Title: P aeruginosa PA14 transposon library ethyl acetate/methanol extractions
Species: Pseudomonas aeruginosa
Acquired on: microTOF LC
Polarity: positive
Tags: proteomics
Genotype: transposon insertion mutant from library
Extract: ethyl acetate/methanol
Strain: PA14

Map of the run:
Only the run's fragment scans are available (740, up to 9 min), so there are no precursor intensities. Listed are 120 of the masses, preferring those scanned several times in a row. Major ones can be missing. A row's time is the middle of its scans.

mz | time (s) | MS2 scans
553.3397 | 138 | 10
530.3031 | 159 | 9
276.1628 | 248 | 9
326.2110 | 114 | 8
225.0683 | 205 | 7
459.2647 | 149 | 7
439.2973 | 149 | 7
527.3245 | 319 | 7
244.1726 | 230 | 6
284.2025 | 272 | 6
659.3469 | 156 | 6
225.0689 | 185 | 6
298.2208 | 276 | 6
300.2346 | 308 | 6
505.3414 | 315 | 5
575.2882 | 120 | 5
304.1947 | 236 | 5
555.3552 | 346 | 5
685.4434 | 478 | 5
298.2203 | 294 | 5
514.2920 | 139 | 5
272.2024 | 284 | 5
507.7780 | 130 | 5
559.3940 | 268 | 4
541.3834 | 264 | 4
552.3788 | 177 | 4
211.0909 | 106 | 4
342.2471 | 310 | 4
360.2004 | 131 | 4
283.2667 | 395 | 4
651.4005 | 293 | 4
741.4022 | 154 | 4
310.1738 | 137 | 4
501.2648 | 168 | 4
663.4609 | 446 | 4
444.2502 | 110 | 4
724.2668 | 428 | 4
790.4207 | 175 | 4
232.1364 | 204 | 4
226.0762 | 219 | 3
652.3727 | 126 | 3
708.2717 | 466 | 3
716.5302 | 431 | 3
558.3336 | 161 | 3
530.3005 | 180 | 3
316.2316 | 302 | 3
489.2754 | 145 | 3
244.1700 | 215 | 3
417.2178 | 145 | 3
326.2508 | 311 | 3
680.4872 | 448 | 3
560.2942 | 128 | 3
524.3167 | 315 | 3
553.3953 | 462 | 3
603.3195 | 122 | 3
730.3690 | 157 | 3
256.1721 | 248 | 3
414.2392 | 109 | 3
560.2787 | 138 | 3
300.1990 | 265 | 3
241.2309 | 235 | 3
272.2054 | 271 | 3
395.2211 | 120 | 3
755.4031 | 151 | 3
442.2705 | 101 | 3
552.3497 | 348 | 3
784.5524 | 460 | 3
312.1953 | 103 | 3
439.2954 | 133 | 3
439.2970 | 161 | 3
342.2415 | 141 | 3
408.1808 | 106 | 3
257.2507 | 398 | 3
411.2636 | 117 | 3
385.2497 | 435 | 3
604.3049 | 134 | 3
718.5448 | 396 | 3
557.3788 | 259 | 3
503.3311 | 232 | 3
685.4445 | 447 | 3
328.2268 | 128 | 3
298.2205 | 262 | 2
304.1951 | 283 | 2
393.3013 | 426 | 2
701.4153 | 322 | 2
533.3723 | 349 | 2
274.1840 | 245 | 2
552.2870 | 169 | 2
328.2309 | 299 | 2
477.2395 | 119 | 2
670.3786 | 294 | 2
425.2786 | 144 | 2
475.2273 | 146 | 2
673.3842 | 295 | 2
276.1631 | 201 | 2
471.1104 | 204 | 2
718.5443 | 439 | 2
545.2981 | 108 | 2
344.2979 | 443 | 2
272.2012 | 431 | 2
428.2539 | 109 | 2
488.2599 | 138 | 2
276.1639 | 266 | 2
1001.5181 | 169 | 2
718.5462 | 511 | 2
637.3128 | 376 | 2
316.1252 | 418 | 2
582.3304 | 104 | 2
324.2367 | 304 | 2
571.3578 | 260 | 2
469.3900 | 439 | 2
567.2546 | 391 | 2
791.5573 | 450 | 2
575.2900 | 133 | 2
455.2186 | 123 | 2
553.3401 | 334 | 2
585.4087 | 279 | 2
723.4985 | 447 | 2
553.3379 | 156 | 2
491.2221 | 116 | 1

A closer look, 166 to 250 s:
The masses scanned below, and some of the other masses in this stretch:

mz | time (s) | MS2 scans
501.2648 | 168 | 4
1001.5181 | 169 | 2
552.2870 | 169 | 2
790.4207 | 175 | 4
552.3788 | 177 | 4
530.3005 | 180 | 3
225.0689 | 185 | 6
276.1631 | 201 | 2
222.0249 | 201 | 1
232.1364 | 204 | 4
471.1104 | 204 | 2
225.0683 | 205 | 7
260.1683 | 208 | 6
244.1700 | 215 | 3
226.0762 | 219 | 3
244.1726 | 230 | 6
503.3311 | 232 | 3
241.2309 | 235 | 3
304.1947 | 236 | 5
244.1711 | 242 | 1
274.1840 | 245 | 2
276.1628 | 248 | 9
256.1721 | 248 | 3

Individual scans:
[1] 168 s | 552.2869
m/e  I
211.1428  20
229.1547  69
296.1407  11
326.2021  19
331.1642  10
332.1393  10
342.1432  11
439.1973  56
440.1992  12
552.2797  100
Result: Ion C27H39N5NaO6+, likely [M+Na]+ of C27H39N5O6; structure open. This ion alone may not settle the call.
Peak formulas, by exact mass:
332.1393 C18H19N3NaO2+
552.2797 C27H39N5NaO6+ precursor

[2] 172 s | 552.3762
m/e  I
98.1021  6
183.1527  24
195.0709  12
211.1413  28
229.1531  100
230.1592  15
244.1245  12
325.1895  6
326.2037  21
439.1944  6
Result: Ion formula probably C28H50N5O6+.
Structure candidates for C28H49N5O6 [M+H]+, most likely first:
CCC(C)C(N)C(=O)N1CCCC1C(=O)NC(C(=O)N1CCCC1C(=O)NC(C(=O)O)C(C)CC)C(C)CC (in silico): 20%
not listed: 80%
Peak formulas, by exact mass:
195.0709 C4H11N4O5+
211.1413 C6H19N4O4+
229.1531 C11H21N2O3+
244.1245 C5H18N5O6+
325.1895 C15H25N4O4+

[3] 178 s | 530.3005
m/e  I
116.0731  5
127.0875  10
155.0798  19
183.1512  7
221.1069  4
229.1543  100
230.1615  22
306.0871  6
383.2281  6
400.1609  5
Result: [M+H]+ of C27H39N5O6; a weak lead is CCC(C)C(NC(=O)C1CCCN1C(=O)CNC(=O)C1CCCN1C(=O)C(N)Cc1ccccc1)C(=O)O or something close to it. Likely class: Polypeptides. This scan alone may not settle the call.
Structure candidates for C27H39N5O6 [M+H]+, most likely first:
CCC(C)C(NC(=O)C1CCCN1C(=O)CNC(=O)C1CCCN1C(=O)C(N)Cc1ccccc1)C(=O)O: 29%
CC(C)CC(NC(=O)C1CCCN1C(=O)CNC(=O)C1CCCN1C(=O)C(N)Cc1ccccc1)C(=O)O (in silico): 7%
CCC(C)C(NC(=O)C1CCCN1C(=O)C(Cc1ccccc1)NC(=O)C1CCCN1C(=O)CN)C(=O)O: 3%
not listed: 61%
Peak formulas, by exact mass:
127.0875 C6H11N2O+
183.1512 C10H19N2O+
221.1069 C15H13N2+
229.1543 C11H21N2O3+
230.1615 C9H20N5O2+
383.2281 C18H31N4O5+ (C9H9NO lost)
400.1609 C19H22N5O5+ (C8H18O lost)

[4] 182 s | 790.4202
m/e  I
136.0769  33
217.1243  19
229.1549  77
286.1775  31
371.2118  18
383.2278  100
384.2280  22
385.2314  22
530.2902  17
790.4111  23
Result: [M+H]+ of C41H55N7O9; probably CCC(C)C(NC(=O)C1CCCN1C(=O)CNC(=O)C1CCCN1C(=O)C(Cc1ccccc1)NC(=O)C1CCCN1C(=O)C(N)Cc1ccc(O)cc1)C(=O)O or a near isomer.
Peak formulas, by exact mass:
136.0769 C8H10NO+
217.1243 C14H17O2+
229.1549 C11H21N2O3+
790.4111 C41H56N7O9+ precursor

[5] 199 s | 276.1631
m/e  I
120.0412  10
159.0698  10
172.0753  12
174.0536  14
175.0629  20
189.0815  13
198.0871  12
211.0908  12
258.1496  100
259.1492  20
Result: Ion formula probably C16H22NO3+. This scan alone may not settle the call.
Structure candidates for C16H21NO3 [M+H]+, most likely first:
3-hydroxy-2-(1-hydroxyheptyl)-1H-quinolin-4-one, CCCCCCC(O)c1[nH]c2ccccc2c(=O)c1O: 8%
CCCC(O)CCCc1nc2ccccc2c(O)c1O (in silico): 3%
not listed: 89%
Peak formulas, by exact mass:
172.0753 C11H10NO+ (C5H12O2 lost)
174.0536 C10H8NO2+ (C6H14O lost)
258.1496 C16H20NO2+ (H2O lost)

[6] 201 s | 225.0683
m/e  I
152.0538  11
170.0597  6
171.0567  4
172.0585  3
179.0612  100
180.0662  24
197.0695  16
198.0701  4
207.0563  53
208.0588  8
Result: [M+H]+ of C13H8N2O2: phenazine-1-carboxylic acid, O=C(O)c1cccc2nc3ccccc3nc12. Likely class: Diazanaphthalenes.
Structure candidates for C13H8N2O2 [M+H]+, most likely first:
phenazine-1-carboxylic acid, O=C(O)c1cccc2nc3ccccc3nc12: 99%
not listed: 1%
Peak formulas, by exact mass:
170.0597 C11H8NO+ (C2HNO lost)
171.0567 C10H7N2O+ (C3H2O lost)
179.0612 C12H7N2+ (CH2O2 lost)
197.0695 C12H9N2O+ (CO lost)
207.0563 C13H7N2O+ (H2O lost)

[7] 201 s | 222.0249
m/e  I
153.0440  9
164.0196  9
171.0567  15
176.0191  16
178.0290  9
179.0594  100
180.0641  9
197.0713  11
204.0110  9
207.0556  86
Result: Probably not a sample metabolite as such: calcium adduct ion, CaC9H12NOS+.

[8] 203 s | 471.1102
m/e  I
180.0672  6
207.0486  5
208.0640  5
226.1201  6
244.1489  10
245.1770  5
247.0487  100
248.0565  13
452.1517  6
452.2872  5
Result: Comes out with scan 6, and together they fit one molecule, C13H8N2O2, as [M+H]+ there and [2M+Na]+ here. The ion is then C26H16N4NaO4+.

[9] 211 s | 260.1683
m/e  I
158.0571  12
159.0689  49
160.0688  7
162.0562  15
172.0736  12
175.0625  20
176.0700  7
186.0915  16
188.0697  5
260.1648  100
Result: Probably not a sample metabolite as such: calcium adduct ion, CaC15H26N+.

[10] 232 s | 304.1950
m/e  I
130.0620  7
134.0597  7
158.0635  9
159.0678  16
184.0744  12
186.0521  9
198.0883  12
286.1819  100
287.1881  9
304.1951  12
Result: Ion formula probably C18H26NO3+.
Peak formulas, by exact mass:
134.0597 C8H8NO+ (C10H18O2 lost)
286.1819 C18H24NO2+ (H2O lost)

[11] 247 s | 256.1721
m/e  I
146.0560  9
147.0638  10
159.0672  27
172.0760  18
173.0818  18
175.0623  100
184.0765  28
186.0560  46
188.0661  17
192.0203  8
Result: Ion formula probably C17H22NO+. This scan alone may not settle the call. Some main peaks are unassigned, so the spectrum may be mixed.

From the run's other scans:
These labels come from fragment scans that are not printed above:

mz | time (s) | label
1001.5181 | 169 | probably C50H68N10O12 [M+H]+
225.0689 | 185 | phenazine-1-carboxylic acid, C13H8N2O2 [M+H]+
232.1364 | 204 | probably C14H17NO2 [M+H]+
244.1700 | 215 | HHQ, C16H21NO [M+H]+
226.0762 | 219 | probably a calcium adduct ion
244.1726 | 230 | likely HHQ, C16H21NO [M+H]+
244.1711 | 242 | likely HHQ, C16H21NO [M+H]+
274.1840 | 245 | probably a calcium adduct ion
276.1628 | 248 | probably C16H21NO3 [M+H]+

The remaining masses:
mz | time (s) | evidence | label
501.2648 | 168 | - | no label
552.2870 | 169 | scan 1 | probably C27H39N5O6 [M+Na]+
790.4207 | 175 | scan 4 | likely CCC(C)C(NC(=O)C1CCCN1C(=O)CNC(=O)C1CCCN1C(=O)C(Cc1ccccc1)NC(=O)C1CCCN1C(=O)C(N)Cc1ccc(O)cc1)C(=O)O or an isomer, C41H55N7O9 [M+H]+
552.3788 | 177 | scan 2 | tentatively C28H50N5O6+
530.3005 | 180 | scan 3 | tentatively CCC(C)C(NC(=O)C1CCCN1C(=O)CNC(=O)C1CCCN1C(=O)C(N)Cc1ccccc1)C(=O)O or an isomer, C27H39N5O6 [M+H]+
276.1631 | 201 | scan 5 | tentatively C16H22NO3+
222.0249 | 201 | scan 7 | probably a calcium adduct ion
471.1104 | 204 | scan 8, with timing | probably [2M+Na]+ of the molecule that gives 225.0683 (phenazine-1-carboxylic acid)
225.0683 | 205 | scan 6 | phenazine-1-carboxylic acid, C13H8N2O2 [M+H]+
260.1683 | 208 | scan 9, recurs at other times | probably a calcium adduct ion (perhaps background, or a peak's tail)
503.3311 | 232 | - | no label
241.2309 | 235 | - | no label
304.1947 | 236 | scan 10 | tentatively C18H26NO3+
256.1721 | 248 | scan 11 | tentatively C17H22NO+ (the spectrum may be mixed)

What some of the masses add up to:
- At 205 s, 2 masses probably come from one molecule, phenazine-1-carboxylic acid (C13H8N2O2): 225.0683 [M+H]+ and 471.1104 [2M+Na]+.